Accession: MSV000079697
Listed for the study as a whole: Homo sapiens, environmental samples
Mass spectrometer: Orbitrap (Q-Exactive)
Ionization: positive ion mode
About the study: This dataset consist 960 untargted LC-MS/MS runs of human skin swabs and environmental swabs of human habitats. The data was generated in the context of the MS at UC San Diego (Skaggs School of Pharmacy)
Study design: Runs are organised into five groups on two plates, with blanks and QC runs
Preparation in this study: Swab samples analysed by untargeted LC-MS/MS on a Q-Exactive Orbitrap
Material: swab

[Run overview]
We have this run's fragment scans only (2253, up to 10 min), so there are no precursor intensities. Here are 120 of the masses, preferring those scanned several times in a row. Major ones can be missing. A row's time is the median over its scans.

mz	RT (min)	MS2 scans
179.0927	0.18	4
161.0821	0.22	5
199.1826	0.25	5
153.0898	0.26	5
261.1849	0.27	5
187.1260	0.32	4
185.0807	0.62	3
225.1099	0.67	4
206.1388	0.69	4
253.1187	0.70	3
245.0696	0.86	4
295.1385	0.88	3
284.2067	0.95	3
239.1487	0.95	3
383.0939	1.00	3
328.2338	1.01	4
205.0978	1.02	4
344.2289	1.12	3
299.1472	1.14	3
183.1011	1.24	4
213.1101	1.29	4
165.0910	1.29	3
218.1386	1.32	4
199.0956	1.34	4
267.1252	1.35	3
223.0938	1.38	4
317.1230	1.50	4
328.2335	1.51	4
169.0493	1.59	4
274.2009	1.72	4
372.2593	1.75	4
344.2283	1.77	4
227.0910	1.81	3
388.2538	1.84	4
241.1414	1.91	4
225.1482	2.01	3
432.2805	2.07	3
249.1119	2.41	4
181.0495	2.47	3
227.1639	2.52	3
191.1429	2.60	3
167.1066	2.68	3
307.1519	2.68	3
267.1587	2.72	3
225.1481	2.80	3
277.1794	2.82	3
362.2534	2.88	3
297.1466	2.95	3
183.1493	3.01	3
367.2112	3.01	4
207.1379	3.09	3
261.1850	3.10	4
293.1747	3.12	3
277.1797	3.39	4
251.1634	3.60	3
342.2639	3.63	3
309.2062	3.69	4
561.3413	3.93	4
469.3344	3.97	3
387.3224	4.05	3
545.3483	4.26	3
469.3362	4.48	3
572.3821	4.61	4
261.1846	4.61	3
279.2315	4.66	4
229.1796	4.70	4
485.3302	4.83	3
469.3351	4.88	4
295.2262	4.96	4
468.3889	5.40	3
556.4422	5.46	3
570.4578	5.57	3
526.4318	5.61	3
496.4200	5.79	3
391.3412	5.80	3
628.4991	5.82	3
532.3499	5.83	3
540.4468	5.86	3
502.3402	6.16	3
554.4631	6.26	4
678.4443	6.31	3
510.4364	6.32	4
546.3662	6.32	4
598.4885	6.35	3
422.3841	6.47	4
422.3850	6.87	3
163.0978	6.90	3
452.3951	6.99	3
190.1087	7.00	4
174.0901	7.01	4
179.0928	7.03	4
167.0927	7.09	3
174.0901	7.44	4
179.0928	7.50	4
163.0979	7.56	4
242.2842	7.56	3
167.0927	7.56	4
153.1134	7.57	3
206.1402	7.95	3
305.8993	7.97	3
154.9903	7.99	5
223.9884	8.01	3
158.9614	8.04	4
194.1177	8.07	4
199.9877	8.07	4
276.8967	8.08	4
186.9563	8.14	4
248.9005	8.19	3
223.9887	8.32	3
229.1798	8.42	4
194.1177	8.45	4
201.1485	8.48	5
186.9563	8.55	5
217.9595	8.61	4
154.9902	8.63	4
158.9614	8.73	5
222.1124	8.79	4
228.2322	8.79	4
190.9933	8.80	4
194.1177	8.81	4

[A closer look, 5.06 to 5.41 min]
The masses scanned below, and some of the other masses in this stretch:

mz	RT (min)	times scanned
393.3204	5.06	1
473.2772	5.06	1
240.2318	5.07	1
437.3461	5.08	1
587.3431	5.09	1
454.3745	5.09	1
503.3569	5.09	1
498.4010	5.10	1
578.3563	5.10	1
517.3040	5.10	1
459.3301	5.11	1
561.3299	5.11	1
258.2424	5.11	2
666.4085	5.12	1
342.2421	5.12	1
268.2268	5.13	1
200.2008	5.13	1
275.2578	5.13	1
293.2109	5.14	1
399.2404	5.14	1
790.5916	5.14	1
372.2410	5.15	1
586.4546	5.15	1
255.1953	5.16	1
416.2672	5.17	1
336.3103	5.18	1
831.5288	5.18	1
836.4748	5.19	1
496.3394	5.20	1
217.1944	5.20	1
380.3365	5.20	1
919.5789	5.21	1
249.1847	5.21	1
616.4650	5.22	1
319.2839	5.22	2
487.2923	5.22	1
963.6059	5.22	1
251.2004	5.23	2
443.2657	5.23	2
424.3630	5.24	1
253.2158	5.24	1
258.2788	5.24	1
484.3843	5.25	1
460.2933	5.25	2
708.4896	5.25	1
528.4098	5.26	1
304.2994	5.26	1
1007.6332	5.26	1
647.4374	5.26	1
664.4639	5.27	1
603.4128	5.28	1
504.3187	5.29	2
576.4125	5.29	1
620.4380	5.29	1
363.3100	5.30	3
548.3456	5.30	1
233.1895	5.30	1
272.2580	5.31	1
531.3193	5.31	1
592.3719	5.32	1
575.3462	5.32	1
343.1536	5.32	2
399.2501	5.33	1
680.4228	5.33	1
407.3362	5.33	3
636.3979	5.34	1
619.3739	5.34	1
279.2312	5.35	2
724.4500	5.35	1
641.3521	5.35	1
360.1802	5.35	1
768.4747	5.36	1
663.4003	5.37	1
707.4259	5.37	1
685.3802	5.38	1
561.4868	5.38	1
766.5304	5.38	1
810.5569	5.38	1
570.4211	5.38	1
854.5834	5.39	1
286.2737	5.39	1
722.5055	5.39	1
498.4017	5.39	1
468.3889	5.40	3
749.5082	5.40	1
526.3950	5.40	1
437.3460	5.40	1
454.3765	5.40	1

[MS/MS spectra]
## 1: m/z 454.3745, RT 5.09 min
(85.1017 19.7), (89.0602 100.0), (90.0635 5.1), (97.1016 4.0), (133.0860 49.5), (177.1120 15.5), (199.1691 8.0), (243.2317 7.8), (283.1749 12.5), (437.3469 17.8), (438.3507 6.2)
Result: Tentatively CCCCCCCCCCCOCCOCCOCCOCCOCCOCCO or a related isomer (C23H48O7, [M+NH4]+). Estimated probability 0.65.
Peak assignments: 85.1017: C6H13+; 89.0602: C4H9O2+; 97.1016: C7H13+; 133.0860: C6H13O3+; 177.1120: C8H17O4+; 199.1691: C12H23O2+; 243.2317: C15H31O2+; 283.1749: C12H27O7+; 437.3469: C23H49O7+ (loss of NH3)

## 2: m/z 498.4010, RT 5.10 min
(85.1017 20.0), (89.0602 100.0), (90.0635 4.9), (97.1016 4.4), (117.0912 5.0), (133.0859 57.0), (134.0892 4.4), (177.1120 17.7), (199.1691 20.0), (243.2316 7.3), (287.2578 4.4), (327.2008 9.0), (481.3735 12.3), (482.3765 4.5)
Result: Tentatively CCCCCCCCCCCOCCOCCOCCOCCOCCOCCOCCO or a related isomer (C25H52O8, [M+NH4]+). Estimated probability 0.55. Likely class: Organooxygen compounds.
Peak assignments: 85.1017: C6H13+; 89.0602: C4H9O2+; 97.1016: C7H13+; 117.0912: C6H13O2+; 133.0859: C6H13O3+; 177.1120: C8H17O4+; 199.1691: C12H23O2+; 243.2316: C15H31O2+; 327.2008: C14H31O8+; 481.3735: C25H53O8+ (loss of NH3)

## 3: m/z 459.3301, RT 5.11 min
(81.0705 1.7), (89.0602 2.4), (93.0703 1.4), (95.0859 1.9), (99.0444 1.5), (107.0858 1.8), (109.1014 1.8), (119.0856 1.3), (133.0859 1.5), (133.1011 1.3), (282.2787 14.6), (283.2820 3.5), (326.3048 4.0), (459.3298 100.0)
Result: Comes out with scan 1, and the two masses fit one molecule, C23H48O7, as [M+NH4]+ there and [M+Na]+ here. The ion is then C23H48NaO7+.

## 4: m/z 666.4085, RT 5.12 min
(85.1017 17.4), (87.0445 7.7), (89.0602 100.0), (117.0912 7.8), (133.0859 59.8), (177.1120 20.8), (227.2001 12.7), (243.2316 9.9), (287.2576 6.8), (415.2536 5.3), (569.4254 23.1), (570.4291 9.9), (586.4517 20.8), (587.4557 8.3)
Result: C29H64NO13S+; most likely C29H60O13S as [M+NH4]+. No structure assigned. Estimated probability 0.79. Likely class: Organic sulfuric acids and derivatives.
Structure candidates for C29H60O13S [M+NH4]+, most likely first: 0.15 CCCCCCCCCCCOCCOCCOCCOCCOCCOCCOCCOCCOCCOS(=O)(=O)O (in silico); 0.85 none of these
Peak assignments: 85.1017: C6H13+; 87.0445: C4H7O2+; 89.0602: C4H9O2+; 117.0912: C6H13O2+; 133.0859: C6H13O3+; 177.1120: C8H17O4+; 227.2001: C14H27O2+; 243.2316: C15H31O2+; 287.2576: C17H35O3+; 415.2536: C18H39O10+; 569.4254: C29H61O10+ (loss of H3NO3S)

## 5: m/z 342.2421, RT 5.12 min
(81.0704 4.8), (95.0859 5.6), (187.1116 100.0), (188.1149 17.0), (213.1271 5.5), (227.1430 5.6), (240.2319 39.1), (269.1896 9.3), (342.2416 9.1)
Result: Tentative composition C22H32NO2+. Estimated probability 0.78.
Peak assignments: 81.0704: C6H9+; 95.0859: C7H11+; 187.1116: C13H15O+; 213.1271: C15H17O+; 227.1430: C16H19O+; 269.1896: C19H25O+ (loss of C3H7NO); 342.2416: C22H32NO2+ precursor

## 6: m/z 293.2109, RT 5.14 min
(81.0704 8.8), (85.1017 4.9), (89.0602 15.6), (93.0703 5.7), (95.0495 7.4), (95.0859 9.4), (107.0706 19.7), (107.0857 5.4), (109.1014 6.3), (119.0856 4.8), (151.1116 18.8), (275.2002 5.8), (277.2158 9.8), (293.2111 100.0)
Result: The ion is C18H29O3+. Estimated probability 1.00.
Peak assignments: 81.0704: C6H9+; 85.1017: C6H13+; 93.0703: C7H9+; 95.0495: C6H7O+; 95.0859: C7H11+; 107.0706: C4H11O3+; 107.0857: C8H11+; 109.1014: C8H13+; 119.0856: C9H11+; 151.1116: C10H15O+; 275.2002: C18H27O2+ (loss of H2O); 293.2111: C18H29O3+ precursor

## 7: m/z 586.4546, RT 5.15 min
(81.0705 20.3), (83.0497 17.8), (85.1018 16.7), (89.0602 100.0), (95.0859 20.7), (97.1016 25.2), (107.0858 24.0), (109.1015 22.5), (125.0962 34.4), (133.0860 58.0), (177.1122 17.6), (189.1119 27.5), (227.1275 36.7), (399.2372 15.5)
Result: Small ions: 133.0860 C6H13O3+, 125.0962 C8H13O+, 109.1015 C8H13+, 107.0858 C8H11+, 97.1016 C7H13+, 95.0859 C7H11+, 89.0602 C4H9O2+, 85.1018 C6H13+, 83.0497 C5H7O+, 81.0705 C6H9+. Commonly read as 133.0860 (polyethylene glycol unit), 89.0602 (polyethylene glycol unit), though other structures fit.

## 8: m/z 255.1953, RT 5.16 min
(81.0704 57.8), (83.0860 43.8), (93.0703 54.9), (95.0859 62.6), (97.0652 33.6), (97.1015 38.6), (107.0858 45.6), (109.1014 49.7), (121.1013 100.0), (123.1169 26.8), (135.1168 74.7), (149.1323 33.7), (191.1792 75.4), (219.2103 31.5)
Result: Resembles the [M+H-H2O]+ spectrum of Brassylic acid (O=C(O)CCCCCCCCCCCC(=O)O, m/z 227.1642); the precursor differs by +C2H4. Ion formula C15H27O3+. Probably C2H4 more (chain two carbons longer, or two methyls); the site is not known. Treat the relationship as a lead only.
Peak assignments: 81.0704: C6H9+; 83.0860: C6H11+; 93.0703: C7H9+; 95.0859: C7H11+; 97.0652: C6H9O+; 97.1015: C7H13+; 107.0858: C8H11+; 109.1014: C8H13+; 121.1013: C9H13+; 123.1169: C9H15+; 135.1168: C10H15+; 149.1323: C11H17+; 191.1792: C14H23+ (loss of CH2O2 + H2O)

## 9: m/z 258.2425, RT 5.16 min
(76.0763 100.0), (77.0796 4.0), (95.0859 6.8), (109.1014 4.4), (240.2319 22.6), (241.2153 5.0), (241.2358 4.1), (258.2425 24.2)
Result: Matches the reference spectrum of Lauric isopropanolamide. Formula C15H31NO2, ion [M+H]+, structure CCCCCCCCCCCC(=O)NCC(C)O. Chain isomers are possible.
Peak assignments: 76.0763: C3H10NO+; 95.0859: C7H11+; 109.1014: C8H13+; 240.2319: C15H30NO+ (loss of H2O); 241.2153: C15H29O2+ (loss of NH3); 258.2425: C15H32NO2+ precursor

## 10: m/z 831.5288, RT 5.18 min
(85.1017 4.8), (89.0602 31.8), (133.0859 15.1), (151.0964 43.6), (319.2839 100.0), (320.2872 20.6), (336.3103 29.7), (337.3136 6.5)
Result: Small ions: 133.0859 C6H13O3+, 89.0602 C4H9O2+. Commonly read as 133.0859 (polyethylene glycol unit), 89.0602 (polyethylene glycol unit), though other structures fit.

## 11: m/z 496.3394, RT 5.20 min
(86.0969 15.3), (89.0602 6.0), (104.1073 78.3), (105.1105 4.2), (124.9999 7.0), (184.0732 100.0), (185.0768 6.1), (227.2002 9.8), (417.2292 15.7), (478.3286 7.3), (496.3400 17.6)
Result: Lipid: LPC 16:0 (C24H50NO7P, [M+H]+).
Peak assignments: 86.0969: C5H12N+; 104.1073: C5H14NO+; 124.9999: C2H6O4P+; 184.0732: C5H15NO4P+; 227.2002: C14H27O2+; 478.3286: C24H49NO6P+ (loss of H2O); 496.3400: C24H51NO7P+ precursor

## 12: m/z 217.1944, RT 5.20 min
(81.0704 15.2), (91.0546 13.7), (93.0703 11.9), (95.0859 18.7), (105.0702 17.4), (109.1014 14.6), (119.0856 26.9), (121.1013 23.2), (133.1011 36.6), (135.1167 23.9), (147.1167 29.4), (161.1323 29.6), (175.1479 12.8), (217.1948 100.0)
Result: The ion is C16H25+. Estimated probability 1.00.
Peak assignments: 81.0704: C6H9+; 91.0546: C7H7+; 93.0703: C7H9+; 95.0859: C7H11+; 105.0702: C8H9+; 109.1014: C8H13+; 119.0856: C9H11+ (loss of C7H14); 121.1013: C9H13+ (loss of C7H12); 133.1011: C10H13+ (loss of C6H12); 135.1167: C10H15+ (loss of C6H10); 147.1167: C11H15+ (loss of C5H10); 161.1323: C12H17+ (loss of C4H8); 175.1479: C13H19+ (loss of C3H6); 217.1948: C16H25+ precursor

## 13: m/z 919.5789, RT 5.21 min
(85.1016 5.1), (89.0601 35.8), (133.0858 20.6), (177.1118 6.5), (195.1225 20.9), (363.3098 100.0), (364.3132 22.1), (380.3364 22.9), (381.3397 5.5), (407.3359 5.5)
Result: Small ions: 133.0858 C6H13O3+, 89.0601 C4H9O2+, 85.1016 C6H13+. Commonly read as 133.0858 (polyethylene glycol unit), 89.0601 (polyethylene glycol unit), though other structures fit.

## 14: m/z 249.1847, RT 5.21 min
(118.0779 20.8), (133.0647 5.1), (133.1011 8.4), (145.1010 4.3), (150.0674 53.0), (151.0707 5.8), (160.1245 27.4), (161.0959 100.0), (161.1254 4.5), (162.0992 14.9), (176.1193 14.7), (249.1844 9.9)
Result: C16H25O2+; most likely C16H24O2 as [M+H]+. No structure assigned. Estimated probability 0.85.
Peak assignments: 118.0779: C9H10+•; 133.0647: C9H9O+; 133.1011: C10H13+; 145.1010: C11H13+; 150.0674: C9H10O2+•; 160.1245: C12H16+•; 161.0959: C11H13O+ (loss of C5H12O); 176.1193: C12H16O+•; 249.1844: C16H25O2+ precursor

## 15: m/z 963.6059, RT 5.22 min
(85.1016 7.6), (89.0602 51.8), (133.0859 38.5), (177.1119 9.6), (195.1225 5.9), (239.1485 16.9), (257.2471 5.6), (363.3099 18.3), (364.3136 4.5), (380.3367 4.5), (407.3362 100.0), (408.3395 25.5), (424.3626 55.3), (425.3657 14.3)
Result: Small ions: 133.0859 C6H13O3+, 89.0602 C4H9O2+, 85.1016 C6H13+. Commonly read as 133.0859 (polyethylene glycol unit), 89.0602 (polyethylene glycol unit), though other structures fit.

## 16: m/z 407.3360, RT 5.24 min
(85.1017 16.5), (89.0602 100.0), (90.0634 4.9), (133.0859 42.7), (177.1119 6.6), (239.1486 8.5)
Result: Formula C22H46O6, ion [M+H]+. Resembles Laureth-5 (C(COCCOCCOCCCCCCCCCCCC)OCCOCCO) but not peak for peak; possibly an isomer. Chain isomers are possible. Class: Organic oxygen compounds > Organooxygen compounds.
Peak assignments: 85.1017: C6H13+; 239.1486: C10H23O6+

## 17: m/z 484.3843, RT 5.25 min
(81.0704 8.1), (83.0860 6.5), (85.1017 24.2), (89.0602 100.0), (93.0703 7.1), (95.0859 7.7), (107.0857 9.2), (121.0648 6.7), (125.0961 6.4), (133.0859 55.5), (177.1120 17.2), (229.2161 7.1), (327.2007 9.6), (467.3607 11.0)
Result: C24H54NO8+; most likely C24H50O8 as [M+NH4]+. No structure assigned. Estimated probability 0.97.
Structure candidates for C24H50O8 [M+NH4]+, most likely first: 0.50 CCCCCCCCCCOCCOCCOCCOCCOCCOCCOCCO; 0.50 none of these
Peak assignments: 81.0704: C6H9+; 83.0860: C6H11+; 85.1017: C6H13+; 89.0602: C4H9O2+; 93.0703: C7H9+; 95.0859: C7H11+; 107.0857: C8H11+; 121.0648: C8H9O+; 125.0961: C8H13O+; 133.0859: C6H13O3+; 177.1120: C8H17O4+; 229.2161: C14H29O2+; 327.2007: C14H31O8+

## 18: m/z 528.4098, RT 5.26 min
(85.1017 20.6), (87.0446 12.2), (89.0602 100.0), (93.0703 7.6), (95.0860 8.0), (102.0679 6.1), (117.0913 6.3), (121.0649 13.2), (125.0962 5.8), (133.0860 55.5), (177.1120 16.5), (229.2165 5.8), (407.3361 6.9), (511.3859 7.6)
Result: C26H58NO9+; most likely C26H54O9 as [M+NH4]+. No structure assigned. Estimated probability 0.97.
Structure candidates for C26H54O9 [M+NH4]+, most likely first: 0.46 CCCCCCCCCCOCCOCCOCCOCCOCCOCCOCCOCCO; 0.05 CC(C)CCCCCCCOCCOCCOCCOCCOCCOCCOCCOCCO; 0.49 none of these
Peak assignments: 85.1017: C6H13+; 87.0446: C4H7O2+; 89.0602: C4H9O2+; 93.0703: C7H9+; 95.0860: C7H11+; 117.0913: C6H13O2+; 121.0649: C8H9O+; 125.0962: C8H13O+; 133.0860: C6H13O3+; 177.1120: C8H17O4+; 229.2165: C14H29O2+; 407.3361: C22H47O6+; 511.3859: C26H55O9+ (loss of NH3)

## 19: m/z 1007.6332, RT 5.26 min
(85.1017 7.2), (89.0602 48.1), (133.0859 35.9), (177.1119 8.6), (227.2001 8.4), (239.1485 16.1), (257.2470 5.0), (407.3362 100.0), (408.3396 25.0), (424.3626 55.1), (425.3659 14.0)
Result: Small ions: 133.0859 C6H13O3+, 89.0602 C4H9O2+, 85.1017 C6H13+. Commonly read as 133.0859 (polyethylene glycol unit), 89.0602 (polyethylene glycol unit), though other structures fit.

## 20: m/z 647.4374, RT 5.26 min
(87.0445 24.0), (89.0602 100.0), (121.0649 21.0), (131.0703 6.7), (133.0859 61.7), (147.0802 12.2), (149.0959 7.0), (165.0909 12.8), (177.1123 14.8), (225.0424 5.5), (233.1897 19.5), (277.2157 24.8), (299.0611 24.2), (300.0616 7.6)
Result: C34H63O11+; most likely C34H62O11 as [M+H]+. No structure assigned. Estimated probability 0.88.
Structure candidates for C34H62O11 [M+H]+, most likely first: 0.46 Oxtoxynol-10, CC(C)(C)CC(C)(C)c1ccc(OCCOCCOCCOCCOCCOCCOCCOCCOCCOCCO)cc1; 0.54 none of these
Peak assignments: 87.0445: C4H7O2+; 89.0602: C4H9O2+; 121.0649: C8H9O+; 131.0703: C6H11O3+; 133.0859: C6H13O3+; 147.0802: C10H11O+; 149.0959: C10H13O+; 165.0909: C10H13O2+; 177.1123: C8H17O4+; 233.1897: C16H25O+; 277.2157: C18H29O2+; 299.0611: C9H15O11+

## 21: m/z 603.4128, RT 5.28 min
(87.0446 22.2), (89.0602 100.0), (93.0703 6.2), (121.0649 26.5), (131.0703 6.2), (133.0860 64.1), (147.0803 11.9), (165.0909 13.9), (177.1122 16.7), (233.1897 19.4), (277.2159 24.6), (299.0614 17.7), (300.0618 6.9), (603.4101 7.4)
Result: Tentatively Igepal CA, CC(C)(C)CC(C)(C)c1ccc(OCCOCCOCCOCCOCCOCCOCCOCCOCCO)cc1 (C32H58O10, [M+H]+). Estimated probability 0.54. Likely class: Benzene and substituted derivatives.
Structure candidates for C32H58O10 [M+H]+, most likely first: 0.54 Igepal CA, CC(C)(C)CC(C)(C)c1ccc(OCCOCCOCCOCCOCCOCCOCCOCCOCCO)cc1; 0.46 none of these
Peak assignments: 87.0446: C4H7O2+; 89.0602: C4H9O2+; 93.0703: C7H9+; 121.0649: C8H9O+; 131.0703: C6H11O3+; 133.0860: C6H13O3+; 147.0803: C10H11O+; 165.0909: C10H13O2+; 177.1122: C8H17O4+; 233.1897: C16H25O+; 277.2159: C18H29O2+; 603.4101: C32H59O10+ precursor

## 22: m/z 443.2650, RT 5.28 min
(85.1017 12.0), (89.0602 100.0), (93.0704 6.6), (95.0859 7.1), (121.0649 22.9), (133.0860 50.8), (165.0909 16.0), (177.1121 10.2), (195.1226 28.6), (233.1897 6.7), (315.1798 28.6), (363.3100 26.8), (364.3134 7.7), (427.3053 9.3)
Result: Tentative composition C20H43O8S+. Estimated probability 0.59.
Structure candidates for C20H42O8S [M+H]+, most likely first: 0.38 CCCCCCCCCCCCOCCOCCOCCOCCOS(=O)(=O)O; 0.62 none of these
Peak assignments: 85.1017: C6H13+; 89.0602: C4H9O2+; 93.0704: C7H9+; 95.0859: C7H11+; 121.0649: C8H9O+; 133.0860: C6H13O3+; 165.0909: C10H13O2+; 177.1121: C8H17O4+; 195.1226: C8H19O5+; 233.1897: C16H25O+; 363.3100: C20H43O5+ (loss of SO3)

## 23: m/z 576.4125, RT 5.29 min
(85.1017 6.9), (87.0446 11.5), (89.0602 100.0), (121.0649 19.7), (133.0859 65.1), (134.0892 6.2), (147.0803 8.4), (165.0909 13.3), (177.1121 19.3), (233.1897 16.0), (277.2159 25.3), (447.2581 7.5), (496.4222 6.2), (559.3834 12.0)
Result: Tentatively Anapoe-X-114, CC(C)(C)CC(C)(C)c1ccc(OCCOCCOCCOCCOCCOCCOCCOCCO)cc1 (C30H54O9, [M+NH4]+). Estimated probability 0.51.
Structure candidates for C30H54O9 [M+NH4]+, most likely first: 0.51 Anapoe-X-114, CC(C)(C)CC(C)(C)c1ccc(OCCOCCOCCOCCOCCOCCOCCOCCO)cc1; 0.11 CCCCCCCCc1ccc(OCCOCCOCCOCCOCCOCCOCCOCCO)cc1; 0.38 none of these
Peak assignments: 85.1017: C6H13+; 87.0446: C4H7O2+; 89.0602: C4H9O2+; 121.0649: C8H9O+; 133.0859: C6H13O3+; 147.0803: C10H11O+; 165.0909: C10H13O2+; 177.1121: C8H17O4+; 233.1897: C16H25O+; 277.2159: C18H29O2+; 447.2581: C22H39O9+; 559.3834: C30H55O9+ (loss of NH3)

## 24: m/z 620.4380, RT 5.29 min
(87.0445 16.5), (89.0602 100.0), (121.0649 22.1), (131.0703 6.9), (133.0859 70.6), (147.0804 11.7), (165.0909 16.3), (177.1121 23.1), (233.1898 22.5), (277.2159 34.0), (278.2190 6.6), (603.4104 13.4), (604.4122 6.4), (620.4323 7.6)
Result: Appears at about the same time as scan 21, and the two masses fit one molecule, C32H58O10, as [M+H]+ there and [M+NH4]+ here. Without that clue: Tentatively CCCCCCCCc1ccc(OCCOCCOCCOCCOCCOCCOCCOCCOCCO)cc1 or a related isomer (C32H58O10, [M+NH4]+). Estimated probability 0.51.
Structure candidates for C32H58O10 [M+NH4]+, most likely first: 0.12 CCCCCCCCc1ccc(OCCOCCOCCOCCOCCOCCOCCOCCOCCO)cc1; 0.12 Igepal CA, CC(C)(C)CC(C)(C)c1ccc(OCCOCCOCCOCCOCCOCCOCCOCCOCCO)cc1; 0.76 none of these
Peak assignments: 87.0445: C4H7O2+; 89.0602: C4H9O2+; 121.0649: C8H9O+; 131.0703: C6H11O3+; 133.0859: C6H13O3+; 147.0804: C10H11O+; 165.0909: C10H13O2+; 177.1121: C8H17O4+; 233.1898: C16H25O+; 277.2159: C18H29O2+; 603.4104: C32H59O10+ (loss of NH3); 620.4323: C32H62NO10+ precursor

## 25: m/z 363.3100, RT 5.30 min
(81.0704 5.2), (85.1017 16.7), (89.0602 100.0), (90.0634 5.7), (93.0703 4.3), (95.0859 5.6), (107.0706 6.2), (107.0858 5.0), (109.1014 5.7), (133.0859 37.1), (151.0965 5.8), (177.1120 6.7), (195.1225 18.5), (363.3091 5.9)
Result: Tentatively 3,6,9,12-Tetraoxatetracosan-1-ol, CCCCCCCCCCCCOCCOCCOCCOCCO or a related isomer (C20H42O5, [M+H]+). Estimated probability 0.58. Likely class: Organooxygen compounds.
Structure candidates for C20H42O5 [M+H]+, most likely first: 0.30 3,6,9,12-Tetraoxatetracosan-1-ol, CCCCCCCCCCCCOCCOCCOCCOCCO; 0.03 2-[2-[2-[2-(3-methylundecoxy)ethoxy]ethoxy]ethoxy]ethanol, CCCCCCCCC(C)CCOCCOCCOCCOCCO; 0.67 none of these
Peak assignments: 81.0704: C6H9+; 85.1017: C6H13+; 93.0703: C7H9+; 95.0859: C7H11+; 107.0706: C4H11O3+; 107.0858: C8H11+; 109.1014: C8H13+; 151.0965: C6H15O4+; 195.1225: C8H19O5+; 363.3091: C20H43O5+ precursor

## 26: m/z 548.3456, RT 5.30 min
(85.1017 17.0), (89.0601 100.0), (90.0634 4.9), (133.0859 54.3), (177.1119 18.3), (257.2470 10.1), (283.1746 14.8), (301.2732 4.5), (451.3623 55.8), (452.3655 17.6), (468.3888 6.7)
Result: Tentatively CCCCCCCCCCCCOCCOCCOCCOCCOCCOCCOS(=O)(=O)O or a related isomer (C24H50O10S, [M+NH4]+). Estimated probability 0.70.
Peak assignments: 85.1017: C6H13+; 89.0601: C4H9O2+; 133.0859: C6H13O3+; 177.1119: C8H17O4+; 257.2470: C16H33O2+; 283.1746: C12H27O7+; 301.2732: C18H37O3+; 451.3623: C24H51O7+ (loss of H3NO3S)

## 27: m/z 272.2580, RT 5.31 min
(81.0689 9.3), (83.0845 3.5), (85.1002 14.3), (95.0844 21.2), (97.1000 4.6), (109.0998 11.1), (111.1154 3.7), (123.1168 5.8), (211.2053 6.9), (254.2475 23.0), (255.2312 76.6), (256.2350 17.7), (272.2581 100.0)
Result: Tentative composition C16H34NO2+. This scan alone may not settle the call. Estimated probability 0.77.
Peak assignments: 123.1168: C9H15+; 211.2053: C14H27O+ (loss of C2H7NO); 254.2475: C16H32NO+ (loss of H2O); 255.2312: C16H31O2+ (loss of NH3); 272.2581: C16H34NO2+ precursor

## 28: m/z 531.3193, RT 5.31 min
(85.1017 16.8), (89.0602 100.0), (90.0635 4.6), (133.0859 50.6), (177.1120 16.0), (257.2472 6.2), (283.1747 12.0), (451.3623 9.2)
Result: Elutes with scan 26, and together they fit one molecule, C24H50O10S, as [M+NH4]+ there and [M+H]+ here. Tentatively CCCCCCCCCCCCOCCOCCOCCOCCOCCOCCOS(=O)(=O)O or a related isomer (C24H50O10S, [M+H]+). Estimated probability 0.60.
Peak assignments: 85.1017: C6H13+; 89.0602: C4H9O2+; 133.0859: C6H13O3+; 177.1120: C8H17O4+; 257.2472: C16H33O2+; 283.1747: C12H27O7+; 451.3623: C24H51O7+ (loss of SO3)

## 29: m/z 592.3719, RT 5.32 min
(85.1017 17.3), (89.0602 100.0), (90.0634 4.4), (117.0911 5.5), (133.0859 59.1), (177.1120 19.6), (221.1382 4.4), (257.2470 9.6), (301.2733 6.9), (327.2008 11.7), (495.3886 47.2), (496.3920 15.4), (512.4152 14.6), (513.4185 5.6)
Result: Tentatively CCCCCCCCCCCCOCCOCCOCCOCCOCCOCCOCCOS(=O)(=O)O or a related isomer (C26H54O11S, [M+NH4]+). Estimated probability 0.57.
Peak assignments: 85.1017: C6H13+; 89.0602: C4H9O2+; 117.0911: C6H13O2+; 133.0859: C6H13O3+; 177.1120: C8H17O4+; 221.1382: C10H21O5+; 257.2470: C16H33O2+; 301.2733: C18H37O3+; 327.2008: C14H31O8+; 495.3886: C26H55O8+ (loss of H3NO3S)

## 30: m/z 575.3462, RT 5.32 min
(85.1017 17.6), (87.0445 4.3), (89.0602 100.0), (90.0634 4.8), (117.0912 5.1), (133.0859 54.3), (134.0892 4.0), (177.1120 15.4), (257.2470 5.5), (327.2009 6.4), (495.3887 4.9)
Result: Appears at about the same time as scan 29, and together they fit one molecule, C26H54O11S, as [M+NH4]+ there and [M+H]+ here. Tentatively CCCCCCCCCCCCOCCOCCOCCOCCOCCOCCOCCOS(=O)(=O)O or a related isomer (C26H54O11S, [M+H]+). Estimated probability 0.60. Likely class: Organic sulfuric acids and derivatives.
Peak assignments: 85.1017: C6H13+; 87.0445: C4H7O2+; 89.0602: C4H9O2+; 117.0912: C6H13O2+; 133.0859: C6H13O3+; 177.1120: C8H17O4+; 257.2470: C16H33O2+; 327.2009: C14H31O8+; 495.3887: C26H55O8+ (loss of SO3)

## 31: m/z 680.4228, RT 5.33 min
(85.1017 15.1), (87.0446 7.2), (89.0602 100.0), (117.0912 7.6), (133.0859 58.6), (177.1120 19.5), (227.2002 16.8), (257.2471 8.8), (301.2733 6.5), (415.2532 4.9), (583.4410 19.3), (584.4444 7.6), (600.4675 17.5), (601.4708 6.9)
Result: Tentatively CCCCCCCCCCCCOCCOCCOCCOCCOCCOCCOCCOCCOCCOS(=O)(=O)O or a related isomer (C30H62O13S, [M+NH4]+). Estimated probability 0.53. Likely class: Organic sulfuric acids and derivatives.
Peak assignments: 85.1017: C6H13+; 87.0446: C4H7O2+; 89.0602: C4H9O2+; 117.0912: C6H13O2+; 133.0859: C6H13O3+; 177.1120: C8H17O4+; 227.2002: C14H27O2+; 257.2471: C16H33O2+; 301.2733: C18H37O3+; 415.2532: C18H39O10+; 583.4410: C30H63O10+ (loss of H3NO3S)

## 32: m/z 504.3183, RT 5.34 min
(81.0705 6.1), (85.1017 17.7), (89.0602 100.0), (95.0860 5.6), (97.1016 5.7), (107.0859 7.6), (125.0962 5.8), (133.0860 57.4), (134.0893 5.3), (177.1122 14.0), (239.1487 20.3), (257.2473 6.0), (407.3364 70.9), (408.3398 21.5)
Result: Likely C12-alkyl-5-ethoxy-sulfate, CCCCCCCCCCCCOCCOCCOCCOCCOCCOS(=O)(=O)O or a close isomer (C22H46O9S, [M+NH4]+). Estimated probability 0.72.
Peak assignments: 81.0705: C6H9+; 85.1017: C6H13+; 89.0602: C4H9O2+; 95.0860: C7H11+; 97.1016: C7H13+; 107.0859: C8H11+; 125.0962: C8H13O+; 133.0860: C6H13O3+; 177.1122: C8H17O4+; 239.1487: C10H23O6+; 257.2473: C16H33O2+; 407.3364: C22H47O6+ (loss of H3NO3S)

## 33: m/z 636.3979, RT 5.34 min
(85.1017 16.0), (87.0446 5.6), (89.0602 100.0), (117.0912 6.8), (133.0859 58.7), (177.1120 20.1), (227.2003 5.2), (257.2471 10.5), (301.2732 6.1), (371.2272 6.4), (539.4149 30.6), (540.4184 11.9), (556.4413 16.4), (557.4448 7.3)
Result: Likely CCCCCCCCCCCCOCCOCCOCCOCCOCCOCCOCCOCCOS(=O)(=O)O or a close isomer (C28H58O12S, [M+NH4]+). Estimated probability 0.71.
Peak assignments: 85.1017: C6H13+; 87.0446: C4H7O2+; 89.0602: C4H9O2+; 117.0912: C6H13O2+; 133.0859: C6H13O3+; 177.1120: C8H17O4+; 227.2003: C14H27O2+; 257.2471: C16H33O2+; 301.2732: C18H37O3+; 371.2272: C16H35O9+; 539.4149: C28H59O9+ (loss of H3NO3S)

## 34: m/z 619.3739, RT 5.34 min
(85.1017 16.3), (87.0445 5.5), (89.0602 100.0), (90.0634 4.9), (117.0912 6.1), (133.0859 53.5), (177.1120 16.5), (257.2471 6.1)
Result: Tentatively CCCCCCCCCCCCOCCOCCOCCOCCOCCOCCOCCOCCOS(=O)(=O)O or a related isomer (C28H58O12S, [M+H]+). Estimated probability 0.60. Likely class: Organic sulfuric acids and derivatives.
Peak assignments: 85.1017: C6H13+; 87.0445: C4H7O2+; 89.0602: C4H9O2+; 117.0912: C6H13O2+; 133.0859: C6H13O3+; 177.1120: C8H17O4+; 257.2471: C16H33O2+

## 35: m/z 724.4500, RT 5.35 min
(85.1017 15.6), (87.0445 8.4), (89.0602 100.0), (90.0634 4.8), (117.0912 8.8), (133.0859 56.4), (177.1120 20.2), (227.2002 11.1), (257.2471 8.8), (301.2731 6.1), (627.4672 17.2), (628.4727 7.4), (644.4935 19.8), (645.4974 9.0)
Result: Tentatively CCCCCCCCCCCCOCCOCCOCCOCCOCCOCCOCCOCCOCCOCCOS(=O)(=O)O or a related isomer (C32H66O14S, [M+NH4]+). Estimated probability 0.65. Likely class: Organic sulfuric acids and derivatives.
Peak assignments: 85.1017: C6H13+; 87.0445: C4H7O2+; 89.0602: C4H9O2+; 117.0912: C6H13O2+; 133.0859: C6H13O3+; 177.1120: C8H17O4+; 227.2002: C14H27O2+; 257.2471: C16H33O2+; 301.2731: C18H37O3+; 627.4672: C32H67O11+ (loss of H3NO3S)

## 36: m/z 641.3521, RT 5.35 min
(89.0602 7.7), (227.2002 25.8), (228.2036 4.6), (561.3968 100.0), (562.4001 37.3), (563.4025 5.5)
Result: Appears at about the same time as scan 33, and together they fit one molecule, C28H58O12S, as [M+NH4]+ there and [M+Na]+ here. Tentatively CCCCCCCCCCCCOCCOCCOCCOCCOCCOCCOCCOCCOS(=O)(=O)O or a related isomer (C28H58O12S, [M+Na]+). This ion alone may not settle the call. Estimated probability 0.54.
Peak assignments: 89.0602: C4H9O2+; 227.2002: C14H27O2+; 561.3968: C28H58NaO9+ (loss of SO3)

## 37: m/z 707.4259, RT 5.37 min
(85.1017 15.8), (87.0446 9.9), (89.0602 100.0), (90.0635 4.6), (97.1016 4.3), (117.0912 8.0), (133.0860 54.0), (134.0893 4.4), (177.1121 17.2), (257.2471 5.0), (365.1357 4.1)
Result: Elutes with scan 35, and together they fit one molecule, C32H66O14S, as [M+NH4]+ there and [M+H]+ here. Tentatively CCCCCCCCCCCCOCCOCCOCCOCCOCCOCCOCCOCCOCCOCCOS(=O)(=O)O or a related isomer (C32H66O14S, [M+H]+). Estimated probability 0.64.
Peak assignments: 85.1017: C6H13+; 87.0446: C4H7O2+; 89.0602: C4H9O2+; 97.1016: C7H13+; 117.0912: C6H13O2+; 133.0860: C6H13O3+; 177.1121: C8H17O4+; 257.2471: C16H33O2+

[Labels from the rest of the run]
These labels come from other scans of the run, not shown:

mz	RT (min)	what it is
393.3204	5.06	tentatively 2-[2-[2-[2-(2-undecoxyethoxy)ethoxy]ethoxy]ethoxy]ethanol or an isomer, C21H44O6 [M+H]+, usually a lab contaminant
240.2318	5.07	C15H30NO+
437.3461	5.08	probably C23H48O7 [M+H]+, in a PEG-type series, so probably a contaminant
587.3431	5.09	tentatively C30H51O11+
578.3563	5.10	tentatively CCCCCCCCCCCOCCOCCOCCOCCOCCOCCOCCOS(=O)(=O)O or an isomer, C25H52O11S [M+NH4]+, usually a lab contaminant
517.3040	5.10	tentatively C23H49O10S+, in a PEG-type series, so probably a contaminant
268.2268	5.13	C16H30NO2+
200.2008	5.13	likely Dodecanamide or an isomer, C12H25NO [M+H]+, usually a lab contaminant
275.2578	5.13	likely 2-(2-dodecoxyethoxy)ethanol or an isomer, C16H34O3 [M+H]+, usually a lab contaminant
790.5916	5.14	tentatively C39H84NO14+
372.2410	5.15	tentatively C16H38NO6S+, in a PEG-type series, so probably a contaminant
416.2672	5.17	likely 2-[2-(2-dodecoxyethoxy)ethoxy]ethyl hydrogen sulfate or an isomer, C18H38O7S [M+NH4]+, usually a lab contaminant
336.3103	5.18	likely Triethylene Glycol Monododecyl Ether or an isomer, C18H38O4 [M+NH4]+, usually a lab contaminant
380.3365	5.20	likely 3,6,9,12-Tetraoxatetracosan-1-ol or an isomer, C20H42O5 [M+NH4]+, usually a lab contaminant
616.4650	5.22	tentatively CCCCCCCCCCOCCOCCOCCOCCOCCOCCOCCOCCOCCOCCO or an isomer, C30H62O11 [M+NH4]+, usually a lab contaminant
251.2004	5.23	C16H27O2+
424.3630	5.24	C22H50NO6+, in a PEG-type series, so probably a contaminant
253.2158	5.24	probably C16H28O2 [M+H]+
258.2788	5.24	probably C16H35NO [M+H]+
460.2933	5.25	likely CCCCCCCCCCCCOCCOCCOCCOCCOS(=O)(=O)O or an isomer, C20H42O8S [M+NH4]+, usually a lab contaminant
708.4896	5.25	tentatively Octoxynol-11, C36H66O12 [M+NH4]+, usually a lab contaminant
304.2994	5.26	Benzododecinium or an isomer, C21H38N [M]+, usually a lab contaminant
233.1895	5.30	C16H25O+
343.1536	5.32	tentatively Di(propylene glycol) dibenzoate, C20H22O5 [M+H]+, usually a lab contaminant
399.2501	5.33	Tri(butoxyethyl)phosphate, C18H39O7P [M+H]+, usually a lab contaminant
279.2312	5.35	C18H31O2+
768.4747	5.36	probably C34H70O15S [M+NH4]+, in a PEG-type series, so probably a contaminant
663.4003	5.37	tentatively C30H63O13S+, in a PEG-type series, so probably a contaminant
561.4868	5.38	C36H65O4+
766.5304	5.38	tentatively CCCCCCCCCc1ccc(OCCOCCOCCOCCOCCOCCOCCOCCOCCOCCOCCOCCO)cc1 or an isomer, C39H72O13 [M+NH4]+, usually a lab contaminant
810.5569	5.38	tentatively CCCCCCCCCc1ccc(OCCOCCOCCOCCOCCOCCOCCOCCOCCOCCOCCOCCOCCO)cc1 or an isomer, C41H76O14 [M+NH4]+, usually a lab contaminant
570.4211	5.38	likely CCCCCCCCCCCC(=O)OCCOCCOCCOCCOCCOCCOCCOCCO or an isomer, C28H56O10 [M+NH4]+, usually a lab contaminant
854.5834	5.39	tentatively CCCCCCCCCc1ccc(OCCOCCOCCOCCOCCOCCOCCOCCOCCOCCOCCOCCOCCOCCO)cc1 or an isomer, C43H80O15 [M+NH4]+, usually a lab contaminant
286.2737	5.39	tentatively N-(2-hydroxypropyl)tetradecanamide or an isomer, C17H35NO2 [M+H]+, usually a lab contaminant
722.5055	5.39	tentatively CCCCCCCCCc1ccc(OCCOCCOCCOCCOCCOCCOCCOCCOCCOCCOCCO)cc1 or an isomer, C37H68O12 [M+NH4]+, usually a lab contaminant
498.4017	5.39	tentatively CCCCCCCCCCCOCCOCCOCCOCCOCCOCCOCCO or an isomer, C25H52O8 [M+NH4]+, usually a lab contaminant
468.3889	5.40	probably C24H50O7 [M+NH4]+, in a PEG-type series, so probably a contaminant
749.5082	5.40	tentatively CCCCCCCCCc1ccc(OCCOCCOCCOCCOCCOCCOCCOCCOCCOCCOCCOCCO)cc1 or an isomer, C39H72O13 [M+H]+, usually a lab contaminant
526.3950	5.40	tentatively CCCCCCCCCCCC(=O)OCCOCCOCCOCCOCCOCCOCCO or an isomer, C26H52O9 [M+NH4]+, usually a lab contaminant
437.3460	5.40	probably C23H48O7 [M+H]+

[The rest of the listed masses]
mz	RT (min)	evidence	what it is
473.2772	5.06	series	likely a PEG-type polymer or detergent, one of a series with steps of C2H4O
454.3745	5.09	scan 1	tentatively CCCCCCCCCCCOCCOCCOCCOCCOCCOCCO or an isomer, C23H48O7 [M+NH4]+, usually a lab contaminant
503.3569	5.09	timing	probably [M+Na]+ of the molecule that gives 498.4010 (tentatively CCCCCCCCCCCOCCOCCOCCOCCOCCOCCOCCO or an isomer), usually a lab contaminant
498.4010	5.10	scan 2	tentatively CCCCCCCCCCCOCCOCCOCCOCCOCCOCCOCCO or an isomer, C25H52O8 [M+NH4]+, usually a lab contaminant
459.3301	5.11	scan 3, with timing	probably [M+Na]+ of the molecule that gives 454.3745 (tentatively CCCCCCCCCCCOCCOCCOCCOCCOCCOCCO or an isomer), usually a lab contaminant
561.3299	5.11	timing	probably [M+H]+ of the molecule that gives 578.3563 (tentatively CCCCCCCCCCCOCCOCCOCCOCCOCCOCCOCCOS(=O)(=O)O or an isomer), usually a lab contaminant
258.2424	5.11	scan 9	putatively Lauric isopropanolamide or an isomer, C15H31NO2 [M+H]+
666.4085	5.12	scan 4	probably C29H60O13S [M+NH4]+, in a PEG-type series, so probably a contaminant
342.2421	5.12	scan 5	tentatively C22H32NO2+
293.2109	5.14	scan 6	C18H29O3+
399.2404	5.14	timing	probably [M+H]+ of the molecule that gives 416.2672 (C18H38O7S), usually a lab contaminant
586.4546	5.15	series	likely a PEG-type polymer or detergent, one of a series with steps of C2H4O
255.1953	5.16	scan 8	C15H27O3+
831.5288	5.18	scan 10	no label
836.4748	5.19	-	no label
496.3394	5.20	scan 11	LPC 16:0, C24H50NO7P [M+H]+
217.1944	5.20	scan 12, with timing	probably [M+H-2H2O]+ of the molecule that gives 253.2158 (C16H28O2)
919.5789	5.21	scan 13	no label
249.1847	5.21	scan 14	probably C16H24O2 [M+H]+
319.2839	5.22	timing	probably [M+H]+ of the molecule that gives 336.3103 (likely Triethylene Glycol Monododecyl Ether or an isomer), usually a lab contaminant
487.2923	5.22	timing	probably [M+H]+ of the molecule that gives 504.3187 (likely C12-alkyl-5-ethoxy-sulfate or an isomer), usually a lab contaminant
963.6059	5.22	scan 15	no label
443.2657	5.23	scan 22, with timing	probably [M+H]+ of the molecule that gives 460.2933 (likely CCCCCCCCCCCCOCCOCCOCCOCCOS(=O)(=O)O or an isomer), usually a lab contaminant
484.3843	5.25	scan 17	probably C24H50O8 [M+NH4]+
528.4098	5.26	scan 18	probably C26H54O9 [M+NH4]+
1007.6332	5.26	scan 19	no label
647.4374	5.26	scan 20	probably C34H62O11 [M+H]+
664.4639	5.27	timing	probably [M+NH4]+ of the molecule that gives 647.4374 (C34H62O11)
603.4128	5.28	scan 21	tentatively Igepal CA, C32H58O10 [M+H]+, usually a lab contaminant
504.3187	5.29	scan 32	likely C12-alkyl-5-ethoxy-sulfate or an isomer, C22H46O9S [M+NH4]+, usually a lab contaminant
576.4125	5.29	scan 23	tentatively Anapoe-X-114, C30H54O9 [M+NH4]+, usually a lab contaminant
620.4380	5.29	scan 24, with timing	tentatively CCCCCCCCc1ccc(OCCOCCOCCOCCOCCOCCOCCOCCOCCO)cc1 or an isomer, C32H58O10 [M+NH4]+, usually a lab contaminant, though it may just be [M+NH4]+ of the molecule that gives 603.4128 (tentatively Igepal CA), usually a lab contaminant
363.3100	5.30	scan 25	tentatively 3,6,9,12-Tetraoxatetracosan-1-ol or an isomer, C20H42O5 [M+H]+, usually a lab contaminant
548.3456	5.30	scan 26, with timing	probably [M+NH4]+ of the molecule that gives 531.3193 (tentatively CCCCCCCCCCCCOCCOCCOCCOCCOCCOCCOS(=O)(=O)O or an isomer), usually a lab contaminant
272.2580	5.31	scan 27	tentatively C16H34NO2+
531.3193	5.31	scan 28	tentatively CCCCCCCCCCCCOCCOCCOCCOCCOCCOCCOS(=O)(=O)O or an isomer, C24H50O10S [M+H]+, usually a lab contaminant
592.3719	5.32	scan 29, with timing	probably [M+NH4]+ of the molecule that gives 575.3462 (tentatively CCCCCCCCCCCCOCCOCCOCCOCCOCCOCCOCCOS(=O)(=O)O or an isomer), usually a lab contaminant
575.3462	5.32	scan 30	tentatively CCCCCCCCCCCCOCCOCCOCCOCCOCCOCCOCCOS(=O)(=O)O or an isomer, C26H54O11S [M+H]+, usually a lab contaminant
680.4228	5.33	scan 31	tentatively CCCCCCCCCCCCOCCOCCOCCOCCOCCOCCOCCOCCOCCOS(=O)(=O)O or an isomer, C30H62O13S [M+NH4]+, usually a lab contaminant
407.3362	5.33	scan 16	tentatively Laureth-5 or an isomer, C22H46O6 [M+H]+, usually a lab contaminant
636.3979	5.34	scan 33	likely CCCCCCCCCCCCOCCOCCOCCOCCOCCOCCOCCOCCOS(=O)(=O)O or an isomer, C28H58O12S [M+NH4]+, usually a lab contaminant
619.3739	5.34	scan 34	tentatively CCCCCCCCCCCCOCCOCCOCCOCCOCCOCCOCCOCCOS(=O)(=O)O or an isomer, C28H58O12S [M+H]+, usually a lab contaminant
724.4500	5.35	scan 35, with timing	probably [M+NH4]+ of the molecule that gives 707.4259 (C32H66O14S), usually a lab contaminant
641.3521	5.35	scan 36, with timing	probably [M+Na]+ of the molecule that gives 636.3979 (C28H58O12S), usually a lab contaminant
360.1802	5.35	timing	probably [M+NH4]+ of the molecule that gives 343.1536 (tentatively Di(propylene glycol) dibenzoate), usually a lab contaminant
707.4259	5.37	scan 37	tentatively CCCCCCCCCCCCOCCOCCOCCOCCOCCOCCOCCOCCOCCOCCOS(=O)(=O)O or an isomer, C32H66O14S [M+H]+, usually a lab contaminant
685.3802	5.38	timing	probably [M+Na]+ of the molecule that gives 680.4228 (C30H62O13S), usually a lab contaminant
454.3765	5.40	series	likely a PEG-type polymer or detergent, one of a series with steps of C2H4O

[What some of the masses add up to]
- At 5.09 min, 2 masses probably come from one molecule, tentatively CCCCCCCCCCCOCCOCCOCCOCCOCCOCCO or an isomer (C23H48O7), usually a lab contaminant: 454.3745 [M+NH4]+ and 459.3301 [M+Na]+.
- At 5.10 min, 2 masses probably come from one molecule, tentatively CCCCCCCCCCCOCCOCCOCCOCCOCCOCCOCCO or an isomer (C25H52O8), usually a lab contaminant: 498.4010 [M+NH4]+ and 503.3569 [M+Na]+.
- At 5.10 min, 2 masses probably come from one molecule, tentatively CCCCCCCCCCCOCCOCCOCCOCCOCCOCCOCCOS(=O)(=O)O or an isomer (C25H52O11S), usually a lab contaminant: 578.3563 [M+NH4]+ and 561.3299 [M+H]+.
- At 5.17 min, 2 masses probably come from one molecule, likely 2-[2-(2-dodecoxyethoxy)ethoxy]ethyl hydrogen sulfate or an isomer (C18H38O7S), usually a lab contaminant: 416.2672 [M+NH4]+ and 399.2404 [M+H]+.
- At 5.18 min, 2 masses probably come from one molecule, likely Triethylene Glycol Monododecyl Ether or an isomer (C18H38O4), usually a lab contaminant: 336.3103 [M+NH4]+ and 319.2839 [M+H]+.
- At 5.24 min, 2 masses probably come from one molecule, C16H28O2: 253.2158 [M+H]+ and 217.1944 [M+H-2H2O]+.
- At 5.25 min, 2 masses probably come from one molecule, likely CCCCCCCCCCCCOCCOCCOCCOCCOS(=O)(=O)O or an isomer (C20H42O8S), usually a lab contaminant: 460.2933 [M+NH4]+ and 443.2657 [M+H]+.
- At 5.26 min, 2 masses probably come from one molecule, C34H62O11: 647.4374 [M+H]+ and 664.4639 [M+NH4]+.
- At 5.29 min, 2 masses probably come from one molecule, likely C12-alkyl-5-ethoxy-sulfate or an isomer (C22H46O9S), usually a lab contaminant: 504.3187 [M+NH4]+ and 487.2923 [M+H]+.
- At 5.31 min, 2 masses probably come from one molecule, tentatively CCCCCCCCCCCCOCCOCCOCCOCCOCCOCCOS(=O)(=O)O or an isomer (C24H50O10S), usually a lab contaminant: 531.3193 [M+H]+ and 548.3456 [M+NH4]+.
- At 5.32 min, 2 masses probably come from one molecule, tentatively CCCCCCCCCCCCOCCOCCOCCOCCOCCOCCOCCOS(=O)(=O)O or an isomer (C26H54O11S), usually a lab contaminant: 575.3462 [M+H]+ and 592.3719 [M+NH4]+.
- At 5.32 min, 2 masses probably come from one molecule, tentatively Di(propylene glycol) dibenzoate (C20H22O5), usually a lab contaminant: 343.1536 [M+H]+ and 360.1802 [M+NH4]+.
- At 5.33 min, 2 masses probably come from one molecule, tentatively CCCCCCCCCCCCOCCOCCOCCOCCOCCOCCOCCOCCOCCOS(=O)(=O)O or an isomer (C30H62O13S), usually a lab contaminant: 680.4228 [M+NH4]+ and 685.3802 [M+Na]+.
- At 5.34 min, 2 masses probably come from one molecule, likely CCCCCCCCCCCCOCCOCCOCCOCCOCCOCCOCCOCCOS(=O)(=O)O or an isomer (C28H58O12S), usually a lab contaminant: 636.3979 [M+NH4]+ and 641.3521 [M+Na]+.
- At 5.37 min, 2 masses probably come from one molecule, tentatively CCCCCCCCCCCCOCCOCCOCCOCCOCCOCCOCCOCCOCCOCCOS(=O)(=O)O or an isomer (C32H66O14S), usually a lab contaminant: 707.4259 [M+H]+ and 724.4500 [M+NH4]+.